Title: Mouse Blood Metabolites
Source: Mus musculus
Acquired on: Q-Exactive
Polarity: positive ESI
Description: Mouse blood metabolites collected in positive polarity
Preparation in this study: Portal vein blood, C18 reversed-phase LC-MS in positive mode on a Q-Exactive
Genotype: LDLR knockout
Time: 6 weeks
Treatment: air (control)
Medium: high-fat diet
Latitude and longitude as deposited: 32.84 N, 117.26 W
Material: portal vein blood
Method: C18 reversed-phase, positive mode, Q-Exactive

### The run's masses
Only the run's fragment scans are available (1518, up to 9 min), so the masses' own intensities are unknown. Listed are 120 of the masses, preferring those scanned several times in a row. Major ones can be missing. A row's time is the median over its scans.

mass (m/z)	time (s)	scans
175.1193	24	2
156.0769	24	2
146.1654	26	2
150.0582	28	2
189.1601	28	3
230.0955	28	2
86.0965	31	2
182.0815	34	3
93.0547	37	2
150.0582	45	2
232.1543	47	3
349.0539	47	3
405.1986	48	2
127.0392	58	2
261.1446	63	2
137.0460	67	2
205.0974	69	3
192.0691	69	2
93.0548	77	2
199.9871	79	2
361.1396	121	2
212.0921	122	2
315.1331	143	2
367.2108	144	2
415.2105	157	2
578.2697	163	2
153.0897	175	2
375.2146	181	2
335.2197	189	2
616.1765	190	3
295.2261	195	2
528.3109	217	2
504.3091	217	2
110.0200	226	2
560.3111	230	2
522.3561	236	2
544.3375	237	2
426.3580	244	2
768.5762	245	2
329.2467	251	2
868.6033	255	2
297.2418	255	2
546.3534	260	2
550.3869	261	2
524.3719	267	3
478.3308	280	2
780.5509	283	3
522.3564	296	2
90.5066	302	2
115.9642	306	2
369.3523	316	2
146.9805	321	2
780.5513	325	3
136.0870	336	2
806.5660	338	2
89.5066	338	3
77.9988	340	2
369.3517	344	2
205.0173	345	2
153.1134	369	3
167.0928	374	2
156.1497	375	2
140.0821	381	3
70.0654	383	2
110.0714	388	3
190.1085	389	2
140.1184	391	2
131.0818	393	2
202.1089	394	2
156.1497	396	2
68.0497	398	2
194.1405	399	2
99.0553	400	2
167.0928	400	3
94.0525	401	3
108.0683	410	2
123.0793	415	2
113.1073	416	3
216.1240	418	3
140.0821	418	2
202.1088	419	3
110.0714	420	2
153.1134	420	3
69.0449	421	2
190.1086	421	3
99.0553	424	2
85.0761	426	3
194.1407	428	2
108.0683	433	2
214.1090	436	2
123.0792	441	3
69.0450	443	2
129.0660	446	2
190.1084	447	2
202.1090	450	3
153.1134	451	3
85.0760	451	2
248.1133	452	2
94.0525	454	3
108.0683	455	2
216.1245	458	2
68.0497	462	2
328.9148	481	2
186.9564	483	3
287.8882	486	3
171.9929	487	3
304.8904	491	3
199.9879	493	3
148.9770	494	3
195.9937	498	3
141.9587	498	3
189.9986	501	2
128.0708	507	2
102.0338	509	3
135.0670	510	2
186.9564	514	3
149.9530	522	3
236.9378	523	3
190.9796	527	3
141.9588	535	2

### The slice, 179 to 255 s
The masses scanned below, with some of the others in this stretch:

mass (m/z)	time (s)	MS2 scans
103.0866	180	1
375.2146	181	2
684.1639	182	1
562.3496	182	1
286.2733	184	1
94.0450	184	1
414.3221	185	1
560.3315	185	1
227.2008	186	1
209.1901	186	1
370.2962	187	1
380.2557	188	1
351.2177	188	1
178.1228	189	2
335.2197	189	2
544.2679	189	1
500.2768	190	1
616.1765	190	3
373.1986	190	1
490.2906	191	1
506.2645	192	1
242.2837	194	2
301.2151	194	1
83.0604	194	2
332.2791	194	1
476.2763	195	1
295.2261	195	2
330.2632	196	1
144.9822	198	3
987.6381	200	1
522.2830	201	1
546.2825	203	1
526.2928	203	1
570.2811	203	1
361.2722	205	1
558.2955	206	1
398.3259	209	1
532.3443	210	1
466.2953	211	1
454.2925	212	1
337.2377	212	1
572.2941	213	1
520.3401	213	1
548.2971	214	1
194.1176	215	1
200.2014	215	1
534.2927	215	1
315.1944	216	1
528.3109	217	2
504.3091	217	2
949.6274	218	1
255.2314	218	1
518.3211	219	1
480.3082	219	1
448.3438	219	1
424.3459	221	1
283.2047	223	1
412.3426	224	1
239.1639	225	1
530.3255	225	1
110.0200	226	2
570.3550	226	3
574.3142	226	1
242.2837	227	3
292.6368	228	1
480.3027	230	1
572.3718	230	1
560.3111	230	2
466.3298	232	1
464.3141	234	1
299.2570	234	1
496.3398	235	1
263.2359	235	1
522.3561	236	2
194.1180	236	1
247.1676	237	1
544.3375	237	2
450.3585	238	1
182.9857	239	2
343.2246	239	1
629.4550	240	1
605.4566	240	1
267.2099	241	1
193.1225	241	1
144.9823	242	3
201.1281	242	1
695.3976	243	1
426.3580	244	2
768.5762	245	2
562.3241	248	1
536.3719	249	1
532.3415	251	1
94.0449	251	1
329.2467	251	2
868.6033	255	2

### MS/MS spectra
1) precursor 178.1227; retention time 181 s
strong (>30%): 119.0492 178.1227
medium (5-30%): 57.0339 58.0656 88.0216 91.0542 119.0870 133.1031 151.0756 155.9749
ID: The ion is C11H16NO+.
Candidates for C11H16NO [M]+, with the chance of each: (3-formylphenyl)methyl-trimethylazanium, C[N+](C)(C)Cc1cccc(C=O)c1 0.33; (2-formylphenyl)methyl-trimethylazanium, C[N+](C)(C)Cc1ccccc1C=O 0.27; trimethyl(phenacyl)azanium, C[N+](C)(C)CC(=O)c1ccccc1 0.16; (4-formylphenyl)methyl-trimethylazanium, C[N+](C)(C)Cc1ccc(C=O)cc1 0.04; not listed 0.20
Peaks: 178.1227 C11H16NO+ (precursor); 119.0492 C8H7O+ (C3H9N lost); 91.0542 C7H7+ (C4H9NO lost); 58.0656 C3H8N+; 57.0339 C3H5O+

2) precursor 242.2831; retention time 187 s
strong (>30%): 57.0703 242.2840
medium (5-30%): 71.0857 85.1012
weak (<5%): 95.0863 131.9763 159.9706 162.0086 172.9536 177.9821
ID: The ion is C16H36N+. Likely class: Organonitrogen compounds.
Peaks: 242.2840 C16H36N+ (precursor); 85.1012 C6H13+; 71.0857 C5H11+; 57.0703 C4H9+

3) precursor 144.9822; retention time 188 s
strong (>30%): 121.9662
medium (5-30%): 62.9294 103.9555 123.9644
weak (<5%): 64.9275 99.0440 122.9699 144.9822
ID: Reads as inorganic or metal-containing ion.

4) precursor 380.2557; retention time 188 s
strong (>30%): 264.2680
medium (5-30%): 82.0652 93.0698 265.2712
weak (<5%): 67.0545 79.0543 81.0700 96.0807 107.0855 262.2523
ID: Probably SPBP 18:1;O2, C18H38NO5P, as [M+H]+.

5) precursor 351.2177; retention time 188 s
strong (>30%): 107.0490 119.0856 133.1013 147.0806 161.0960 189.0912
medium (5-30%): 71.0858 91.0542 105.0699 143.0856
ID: The ion is C20H31O5+.
Peaks: 189.0912 C12H13O2+; 161.0960 C11H13O+; 147.0806 C10H11O+; 143.0856 C11H11+; 133.1013 C10H13+; 119.0856 C9H11+; 107.0490 C7H7O+; 105.0699 C8H9+; 91.0542 C7H7+; 71.0858 C5H11+

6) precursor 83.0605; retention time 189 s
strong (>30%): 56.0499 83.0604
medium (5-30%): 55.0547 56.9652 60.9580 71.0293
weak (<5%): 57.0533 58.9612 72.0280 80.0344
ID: [M+H]+ of C4H6N2; best candidate, uncertain: Fomepizole, Cc1cn[nH]c1. Likely class: Azoles.
Candidates for C4H6N2 [M+H]+, with the chance of each: Fomepizole, Cc1cn[nH]c1 0.51; 4-methylimidazole, Cc1cnc[nH]1 0.07; not listed 0.42
Peaks: 83.0604 C4H7N2+ (precursor); 56.0499 C3H6N+ (HCN lost)

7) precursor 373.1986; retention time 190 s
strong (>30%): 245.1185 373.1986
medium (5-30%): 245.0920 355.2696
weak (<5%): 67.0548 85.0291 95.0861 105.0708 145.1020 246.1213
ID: Ion formula probably C20H30NaO5+.
Peaks: 373.1986 C20H30NaO5+ (precursor); 245.1185 C15H17O3+; 145.1020 C11H13+; 105.0708 C8H9+; 95.0861 C7H11+; 85.0291 C4H5O2+; 67.0548 C5H7+

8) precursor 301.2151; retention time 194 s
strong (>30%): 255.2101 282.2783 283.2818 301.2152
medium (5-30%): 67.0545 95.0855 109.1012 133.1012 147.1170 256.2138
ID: The ion is C20H29O2+.
Peaks: 301.2152 C20H29O2+ (precursor); 255.2101 C19H27+ (CH2O2 lost); 147.1170 C11H15+; 133.1012 C10H13+; 109.1012 C8H13+; 95.0855 C7H11+; 67.0545 C5H7+

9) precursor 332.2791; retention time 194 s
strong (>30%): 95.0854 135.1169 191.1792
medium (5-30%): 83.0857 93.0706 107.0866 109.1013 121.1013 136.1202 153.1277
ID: C18H38NO4+; most likely C18H34O4 as [M+NH4]+. No structure assigned.
Candidates for C18H34O4 [M+NH4]+, with the chance of each: CC(C)CC(C)(C#CC(C)(CC(C)C)OCCO)OCCO 0.29; not listed 0.71
Peaks: 153.1277 C10H17O+; 135.1169 C10H15+; 121.1013 C9H13+; 109.1013 C8H13+; 107.0866 C8H11+; 95.0854 C7H11+; 93.0706 C7H9+; 83.0857 C6H11+

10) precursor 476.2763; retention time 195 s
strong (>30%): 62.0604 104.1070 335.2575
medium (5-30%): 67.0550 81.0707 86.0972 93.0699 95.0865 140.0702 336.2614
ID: The ion is C23H43NO7P+. Likely class: Glycerophospholipids.
Peaks: 335.2575 C21H35O3+; 140.0702 C7H10NO2+; 104.1070 C5H14NO+; 95.0865 C7H11+; 93.0699 C7H9+; 86.0972 C5H12N+; 81.0707 C6H9+; 67.0550 C5H7+; 62.0604 C2H8NO+

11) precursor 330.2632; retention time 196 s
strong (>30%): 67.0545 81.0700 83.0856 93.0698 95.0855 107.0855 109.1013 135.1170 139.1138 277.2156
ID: Candidate ion formulas, none certain: C18H36NO4+, score 0.65. Under C18H36NO4+: peaks explained: 277.2156 C18H29O2+, 135.1170 C10H15+, 109.1013 C8H13+, 107.0855 C8H11+, 95.0855 C7H11+, 93.0698 C7H9+, 83.0856 C6H11+, 81.0700 C6H9+, 67.0545 C5H7+.

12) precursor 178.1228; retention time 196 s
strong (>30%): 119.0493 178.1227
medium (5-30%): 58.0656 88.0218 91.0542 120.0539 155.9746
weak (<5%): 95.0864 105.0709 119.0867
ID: The ion is C11H16NO+.
Candidates for C11H16NO [M]+, with the chance of each: (3-formylphenyl)methyl-trimethylazanium, C[N+](C)(C)Cc1cccc(C=O)c1 0.34; (2-formylphenyl)methyl-trimethylazanium, C[N+](C)(C)Cc1ccccc1C=O 0.27; trimethyl(phenacyl)azanium, C[N+](C)(C)CC(=O)c1ccccc1 0.16; (4-formylphenyl)methyl-trimethylazanium, C[N+](C)(C)Cc1ccc(C=O)cc1 0.04; not listed 0.19
Peaks: 178.1227 C11H16NO+ (precursor); 119.0493 C8H7O+ (C3H9N lost); 95.0864 C7H11+ (C4H5NO lost); 91.0542 C7H7+ (C4H9NO lost); 58.0656 C3H8N+

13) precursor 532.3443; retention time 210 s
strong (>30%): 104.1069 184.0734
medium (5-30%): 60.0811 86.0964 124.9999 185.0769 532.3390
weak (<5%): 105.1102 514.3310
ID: Probably LPC 19:3, C27H50NO7P, as [M+H]+.
Peaks: 532.3390 C27H51NO7P+ (precursor); 184.0734 C5H15NO4P+; 124.9999 C2H6O4P+; 104.1069 C5H14NO+; 86.0964 C5H12N+; 60.0811 C3H10N+

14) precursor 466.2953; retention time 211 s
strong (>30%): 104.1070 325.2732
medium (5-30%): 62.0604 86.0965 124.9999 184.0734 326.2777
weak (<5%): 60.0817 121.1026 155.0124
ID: The ion is C22H45NO7P+. Likely class: Glycerophospholipids.
Peaks: 325.2732 C20H37O3+; 184.0734 C5H15NO4P+; 124.9999 C2H6O4P+; 104.1070 C5H14NO+; 86.0965 C5H12N+; 62.0604 C2H8NO+; 60.0817 C3H10N+

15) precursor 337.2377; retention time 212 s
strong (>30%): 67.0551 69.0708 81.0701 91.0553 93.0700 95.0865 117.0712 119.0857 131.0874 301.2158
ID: C20H33O4+; most likely C20H32O4 as [M+H]+. No structure assigned.
Candidates for C20H32O4 [M+H]+, with the chance of each: PGB1, CCCCCC(O)C=CC1=C(CCCCCCC(=O)O)C(=O)CC1 0.08; not listed 0.92
Peaks: 301.2158 C20H29O2+ (2 H2O lost); 119.0857 C9H11+; 95.0865 C7H11+; 93.0700 C7H9+; 91.0553 C7H7+; 81.0701 C6H9+; 69.0708 C5H9+; 67.0551 C5H7+

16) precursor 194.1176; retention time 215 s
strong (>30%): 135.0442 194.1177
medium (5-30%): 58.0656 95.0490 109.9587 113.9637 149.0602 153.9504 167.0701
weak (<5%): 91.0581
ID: The ion is C11H16NO2+.
Candidates for C11H16NO2 [M]+, with the chance of each: (4-carboxyphenyl)methyl-trimethylazanium, C[N+](C)(C)Cc1ccc(C(=O)O)cc1 0.22; (3-carboxyphenyl)methyl-trimethylazanium, C[N+](C)(C)Cc1cccc(C(=O)O)c1 0.06; not listed 0.72
Peaks: 194.1177 C11H16NO2+ (precursor); 149.0602 C9H9O2+ (C2H7N lost); 135.0442 C8H7O2+ (C3H9N lost); 95.0490 C6H7O+ (C5H9NO lost); 58.0656 C3H8N+

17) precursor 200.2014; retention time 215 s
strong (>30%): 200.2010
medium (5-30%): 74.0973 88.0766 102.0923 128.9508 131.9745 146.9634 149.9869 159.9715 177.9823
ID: C12H26NO+; most likely C12H25NO as [M+H]+. No structure assigned.

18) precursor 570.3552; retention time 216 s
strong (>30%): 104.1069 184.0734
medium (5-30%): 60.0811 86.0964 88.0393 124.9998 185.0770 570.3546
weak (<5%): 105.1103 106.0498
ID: C30H53NO7P+; most likely C30H52NO7P as [M+H]+. No structure assigned. Likely class: Glycerophospholipids.
Peaks: 570.3546 C30H53NO7P+ (precursor); 184.0734 C5H15NO4P+; 124.9998 C2H6O4P+; 104.1069 C5H14NO+; 88.0393 C3H6NO2+; 86.0964 C5H12N+; 60.0811 C3H10N+

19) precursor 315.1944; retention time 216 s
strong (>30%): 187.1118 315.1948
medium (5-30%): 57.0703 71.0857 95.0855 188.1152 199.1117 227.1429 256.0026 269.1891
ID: C20H26O3, [M+H]+: 1,4a-dimethyl-9-oxo-7-propan-2-yl-3,4,10,10a-tetrahydro-2H-phenanthrene-1-carboxylic acid or an isomer (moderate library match). O=C1CC2C(C)(C(=O)O)CCCC2(C)c2ccc(C(C)C)cc21. Compound class: Lipids and lipid-like molecules / Prenol lipids.
Peaks: 315.1948 C20H27O3+ (precursor); 269.1891 C19H25O+ (CH2O2 lost); 227.1429 C16H19O+ (C4H8O2 lost); 199.1117 C14H15O+; 187.1118 C13H15O+

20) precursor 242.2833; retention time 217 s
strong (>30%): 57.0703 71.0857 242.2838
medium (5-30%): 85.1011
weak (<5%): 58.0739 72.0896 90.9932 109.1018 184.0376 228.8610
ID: The ion is C16H36N+. Likely class: Organonitrogen compounds.
Peaks: 242.2838 C16H36N+ (precursor); 85.1011 C6H13+; 71.0857 C5H11+; 57.0703 C4H9+

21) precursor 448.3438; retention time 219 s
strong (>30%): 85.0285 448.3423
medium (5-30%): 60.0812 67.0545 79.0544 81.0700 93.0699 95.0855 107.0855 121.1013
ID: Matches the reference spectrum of CAR 20:4: C27H45NO4, ion [M+H]+. Double-bond position and branching are not determined. (acylcarnitine).
Peaks: 448.3423 C27H46NO4+ (precursor); 121.1013 C9H13+; 107.0855 C8H11+; 95.0855 C7H11+; 93.0699 C7H9+; 85.0285 C4H5O2+; 81.0700 C6H9+; 79.0544 C6H7+; 67.0545 C5H7+; 60.0812 C3H10N+

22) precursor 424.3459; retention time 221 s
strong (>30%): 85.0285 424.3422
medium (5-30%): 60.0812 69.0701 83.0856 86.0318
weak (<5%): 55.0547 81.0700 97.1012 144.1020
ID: Ion formula probably C25H46NO4+. A better scan would help confirm this.
Peaks: 424.3422 C25H46NO4+ (precursor); 144.1020 C7H14NO2+; 85.0285 C4H5O2+; 83.0856 C6H11+; 69.0701 C5H9+; 60.0812 C3H10N+

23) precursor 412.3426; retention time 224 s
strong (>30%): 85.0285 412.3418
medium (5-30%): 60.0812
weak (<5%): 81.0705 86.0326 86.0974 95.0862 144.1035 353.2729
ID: The ion is C24H46NO4+. Likely class: Fatty Acyls.
Peaks: 412.3418 C24H46NO4+ (precursor); 85.0285 C4H5O2+; 60.0812 C3H10N+

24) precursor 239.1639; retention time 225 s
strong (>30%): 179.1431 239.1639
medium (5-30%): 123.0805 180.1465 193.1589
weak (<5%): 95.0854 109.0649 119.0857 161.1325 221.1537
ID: The ion is C14H23O3+.
Peaks: 239.1639 C14H23O3+ (precursor); 193.1589 C13H21O+ (CH2O2 lost); 179.1431 C12H19O+ (C2H4O2 lost); 123.0805 C8H11O+

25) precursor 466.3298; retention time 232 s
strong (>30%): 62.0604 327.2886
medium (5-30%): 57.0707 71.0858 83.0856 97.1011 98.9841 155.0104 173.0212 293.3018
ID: A weak lead: LPE O-18:1, C23H48NO6P, [M+H]+.
Peaks: 327.2886 C20H39O3+; 173.0212 C3H10O6P+; 155.0104 C3H8O5P+; 98.9841 H4O4P+; 97.1011 C7H13+; 83.0856 C6H11+; 71.0858 C5H11+; 62.0604 C2H8NO+; 57.0707 C4H9+

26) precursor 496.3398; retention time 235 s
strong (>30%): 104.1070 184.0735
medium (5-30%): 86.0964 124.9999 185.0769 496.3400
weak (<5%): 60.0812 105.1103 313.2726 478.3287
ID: LPC 16:0, C24H50NO7P, [M+H]+; lysophosphatidylcholine by its class-specific fragments.
Peaks: 496.3400 C24H51NO7P+ (precursor); 478.3287 C24H49NO6P+ (H2O lost); 184.0735 C5H15NO4P+; 124.9999 C2H6O4P+; 104.1070 C5H14NO+; 86.0964 C5H12N+; 60.0812 C3H10N+

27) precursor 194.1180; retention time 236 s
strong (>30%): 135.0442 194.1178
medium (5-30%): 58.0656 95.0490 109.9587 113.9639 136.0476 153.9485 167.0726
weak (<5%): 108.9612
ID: The ion is C11H16NO2+.
Candidates for C11H16NO2 [M]+, with the chance of each: (4-carboxyphenyl)methyl-trimethylazanium, C[N+](C)(C)Cc1ccc(C(=O)O)cc1 0.22; (3-carboxyphenyl)methyl-trimethylazanium, C[N+](C)(C)Cc1cccc(C(=O)O)c1 0.06; not listed 0.72
Peaks: 194.1178 C11H16NO2+ (precursor); 135.0442 C8H7O2+ (C3H9N lost); 95.0490 C6H7O+ (C5H9NO lost); 58.0656 C3H8N+

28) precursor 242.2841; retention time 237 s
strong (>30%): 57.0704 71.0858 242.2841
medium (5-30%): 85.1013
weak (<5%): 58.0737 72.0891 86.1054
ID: The ion is C16H36N+. Likely class: Organonitrogen compounds.
Peaks: 242.2841 C16H36N+ (precursor); 85.1013 C6H13+; 71.0858 C5H11+; 57.0704 C4H9+

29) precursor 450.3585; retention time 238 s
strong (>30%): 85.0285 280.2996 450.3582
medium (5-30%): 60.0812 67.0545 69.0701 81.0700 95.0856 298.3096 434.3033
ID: The ion is C27H48NO4+. Likely class: Fatty Acyls.
Peaks: 450.3582 C27H48NO4+ (precursor); 298.3096 C19H40NO+; 280.2996 C19H38N+; 95.0856 C7H11+; 85.0285 C4H5O2+; 81.0700 C6H9+; 69.0701 C5H9+; 67.0545 C5H7+; 60.0812 C3H10N+

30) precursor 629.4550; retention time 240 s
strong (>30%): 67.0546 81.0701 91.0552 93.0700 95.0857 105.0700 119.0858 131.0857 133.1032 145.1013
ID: Fragments with one fitting formula: 145.1013 C11H13+, 131.0857 C10H11+, 119.0858 C9H11+, 105.0700 C8H9+, 95.0857 C7H11+, 93.0700 C7H9+, 91.0552 C7H7+, 81.0701 C6H9+, 67.0546 C5H7+. Possible markers: 91.0552 (benzyl or tropylium).

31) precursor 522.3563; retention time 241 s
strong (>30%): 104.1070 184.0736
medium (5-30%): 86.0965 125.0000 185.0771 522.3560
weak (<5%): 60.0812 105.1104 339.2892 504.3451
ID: Level 3: LPC 18:1 | C26H52NO7P | [M+H]+.
Peaks: 522.3560 C26H53NO7P+ (precursor); 184.0736 C5H15NO4P+; 125.0000 C2H6O4P+; 104.1070 C5H14NO+; 86.0965 C5H12N+; 60.0812 C3H10N+

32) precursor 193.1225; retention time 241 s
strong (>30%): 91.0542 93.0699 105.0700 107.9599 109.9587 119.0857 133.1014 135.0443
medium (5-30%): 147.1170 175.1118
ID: The ion is C12H17O2+.
Peaks: 175.1118 C12H15O+ (H2O lost); 147.1170 C11H15+ (CH2O2 lost); 135.0443 C8H7O2+ (C4H10 lost); 133.1014 C10H13+ (C2H4O2 lost); 119.0857 C9H11+ (C3H6O2 lost); 105.0700 C8H9+ (C4H8O2 lost); 93.0699 C7H9+; 91.0542 C7H7+

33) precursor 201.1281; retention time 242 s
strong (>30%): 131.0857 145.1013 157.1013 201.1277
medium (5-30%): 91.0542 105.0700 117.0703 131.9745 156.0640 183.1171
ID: The ion is C14H17O+.
Peaks: 201.1277 C14H17O+ (precursor); 183.1171 C14H15+ (H2O lost); 157.1013 C12H13+ (C2H4O lost); 145.1013 C11H13+ (C3H4O lost); 131.0857 C10H11+ (C4H6O lost); 117.0703 C9H9+ (C5H8O lost); 105.0700 C8H9+ (C6H8O lost); 91.0542 C7H7+

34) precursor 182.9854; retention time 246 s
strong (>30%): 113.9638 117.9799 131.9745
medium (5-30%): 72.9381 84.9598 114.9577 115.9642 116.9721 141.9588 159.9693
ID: Reads as inorganic or metal-containing ion.

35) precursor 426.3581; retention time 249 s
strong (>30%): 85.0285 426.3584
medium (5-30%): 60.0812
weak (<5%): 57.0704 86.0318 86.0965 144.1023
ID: The ion is C25H48NO4+. Likely class: Fatty Acyls.
Peaks: 426.3584 C25H48NO4+ (precursor); 85.0285 C4H5O2+; 60.0812 C3H10N+

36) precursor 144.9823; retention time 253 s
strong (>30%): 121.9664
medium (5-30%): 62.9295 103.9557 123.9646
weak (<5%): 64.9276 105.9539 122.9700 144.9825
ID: Reads as inorganic or metal-containing ion.

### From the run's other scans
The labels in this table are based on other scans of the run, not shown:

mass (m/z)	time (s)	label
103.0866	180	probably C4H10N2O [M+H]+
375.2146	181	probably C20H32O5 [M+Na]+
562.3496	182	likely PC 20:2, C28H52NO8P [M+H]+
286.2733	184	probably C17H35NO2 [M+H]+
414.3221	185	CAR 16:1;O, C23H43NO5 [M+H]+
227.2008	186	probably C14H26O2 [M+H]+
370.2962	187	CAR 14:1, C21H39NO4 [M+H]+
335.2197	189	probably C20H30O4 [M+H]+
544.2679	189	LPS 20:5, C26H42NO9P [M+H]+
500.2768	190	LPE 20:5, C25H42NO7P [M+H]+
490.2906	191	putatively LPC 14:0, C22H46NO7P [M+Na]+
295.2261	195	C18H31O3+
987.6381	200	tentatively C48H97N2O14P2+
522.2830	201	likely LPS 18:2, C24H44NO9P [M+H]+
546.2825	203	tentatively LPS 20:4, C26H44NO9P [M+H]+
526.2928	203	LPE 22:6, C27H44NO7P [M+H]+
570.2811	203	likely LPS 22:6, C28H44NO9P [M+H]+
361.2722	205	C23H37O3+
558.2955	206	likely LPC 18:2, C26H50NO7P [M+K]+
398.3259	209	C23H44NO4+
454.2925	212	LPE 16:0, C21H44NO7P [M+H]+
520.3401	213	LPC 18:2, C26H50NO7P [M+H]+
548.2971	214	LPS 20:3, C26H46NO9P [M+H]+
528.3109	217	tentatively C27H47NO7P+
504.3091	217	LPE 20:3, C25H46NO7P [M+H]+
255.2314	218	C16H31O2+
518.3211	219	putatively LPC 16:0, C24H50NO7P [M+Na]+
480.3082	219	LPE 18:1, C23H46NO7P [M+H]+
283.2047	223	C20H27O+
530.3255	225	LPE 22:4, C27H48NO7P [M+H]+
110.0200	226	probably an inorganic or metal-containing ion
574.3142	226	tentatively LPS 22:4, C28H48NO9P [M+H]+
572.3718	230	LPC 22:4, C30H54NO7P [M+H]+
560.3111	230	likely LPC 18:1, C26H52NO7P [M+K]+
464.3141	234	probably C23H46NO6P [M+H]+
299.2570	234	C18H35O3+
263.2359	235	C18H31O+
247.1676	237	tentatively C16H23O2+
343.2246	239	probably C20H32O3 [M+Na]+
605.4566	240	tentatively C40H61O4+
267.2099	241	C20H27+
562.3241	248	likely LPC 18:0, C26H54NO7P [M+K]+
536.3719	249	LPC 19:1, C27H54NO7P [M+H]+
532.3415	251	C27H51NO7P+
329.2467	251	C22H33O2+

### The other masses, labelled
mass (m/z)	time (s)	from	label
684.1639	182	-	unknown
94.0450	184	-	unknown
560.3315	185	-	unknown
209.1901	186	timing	probably [M+H-H2O]+ of the molecule that gives 227.2008 (C14H26O2)
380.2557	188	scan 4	likely SPBP 18:1;O2, C18H38NO5P [M+H]+
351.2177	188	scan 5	C20H31O5+
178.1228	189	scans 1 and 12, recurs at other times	C11H16NO+ (perhaps background, or a peak's tail)
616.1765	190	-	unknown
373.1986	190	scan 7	tentatively C20H30NaO5+
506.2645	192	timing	probably [M+K]+ of the molecule that gives 490.2906 (putatively LPC 14:0)
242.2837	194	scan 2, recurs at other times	C16H36N+ (perhaps background, or a peak's tail)
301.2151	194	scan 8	C20H29O2+
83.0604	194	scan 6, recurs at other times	tentatively Fomepizole, C4H6N2 [M+H]+ (perhaps background, or a peak's tail)
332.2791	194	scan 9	probably C18H34O4 [M+NH4]+
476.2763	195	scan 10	C23H43NO7P+
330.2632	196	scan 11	unknown
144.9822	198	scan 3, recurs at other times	probably an inorganic or metal-containing ion (perhaps background, or a peak's tail)
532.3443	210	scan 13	likely LPC 19:3, C27H50NO7P [M+H]+
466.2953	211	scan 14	C22H45NO7P+
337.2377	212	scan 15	probably C20H32O4 [M+H]+
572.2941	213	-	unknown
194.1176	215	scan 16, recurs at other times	C11H16NO2+ (perhaps background, or a peak's tail)
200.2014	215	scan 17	probably C12H25NO [M+H]+
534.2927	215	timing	probably [M+K]+ of the molecule that gives 518.3211 (putatively LPC 16:0)
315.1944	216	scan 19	tentatively 1,4a-dimethyl-9-oxo-7-propan-2-yl-3,4,10,10a-tetrahydro-2H-phenanthrene-1-carboxylic acid or an isomer, C20H26O3 [M+H]+
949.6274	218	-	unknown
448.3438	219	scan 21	putatively CAR 20:4, C27H45NO4 [M+H]+
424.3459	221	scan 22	tentatively C25H46NO4+
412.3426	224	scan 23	C24H46NO4+
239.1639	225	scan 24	C14H23O3+
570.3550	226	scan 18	probably C30H52NO7P [M+H]+
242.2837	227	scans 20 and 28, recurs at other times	C16H36N+ (perhaps background, or a peak's tail)
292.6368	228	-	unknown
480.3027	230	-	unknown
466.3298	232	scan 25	tentatively LPE O-18:1, C23H48NO6P [M+H]+
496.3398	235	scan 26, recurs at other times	LPC 16:0, C24H50NO7P [M+H]+ (perhaps background, or a peak's tail)
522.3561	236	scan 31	LPC 18:1, C26H52NO7P [M+H]+
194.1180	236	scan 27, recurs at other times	C11H16NO2+ (perhaps background, or a peak's tail)
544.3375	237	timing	probably [M+Na]+ of the molecule that gives 522.3561 (LPC 18:1)
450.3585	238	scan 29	C27H48NO4+
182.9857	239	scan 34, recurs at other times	probably an inorganic or metal-containing ion (perhaps background, or a peak's tail)
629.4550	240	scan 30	unknown
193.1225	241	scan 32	C12H17O2+
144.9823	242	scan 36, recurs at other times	probably an inorganic or metal-containing ion (perhaps background, or a peak's tail)
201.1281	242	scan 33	C14H17O+
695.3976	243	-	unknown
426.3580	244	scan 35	C25H48NO4+
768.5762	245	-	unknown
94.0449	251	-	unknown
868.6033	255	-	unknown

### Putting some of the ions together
- At 186 s, 2 masses probably come from one molecule, C14H26O2: 227.2008 [M+H]+ and 209.1901 [M+H-H2O]+.
- At 191 s, 2 masses probably come from one molecule, putatively LPC 14:0 (C22H46NO7P): 490.2906 [M+Na]+ and 506.2645 [M+K]+.
- At 219 s, 2 masses probably come from one molecule, putatively LPC 16:0 (C24H50NO7P): 518.3211 [M+Na]+ and 534.2927 [M+K]+.
- At 236 s, 2 masses probably come from one molecule, LPC 18:1 (C26H52NO7P): 522.3561 [M+H]+ and 544.3375 [M+Na]+.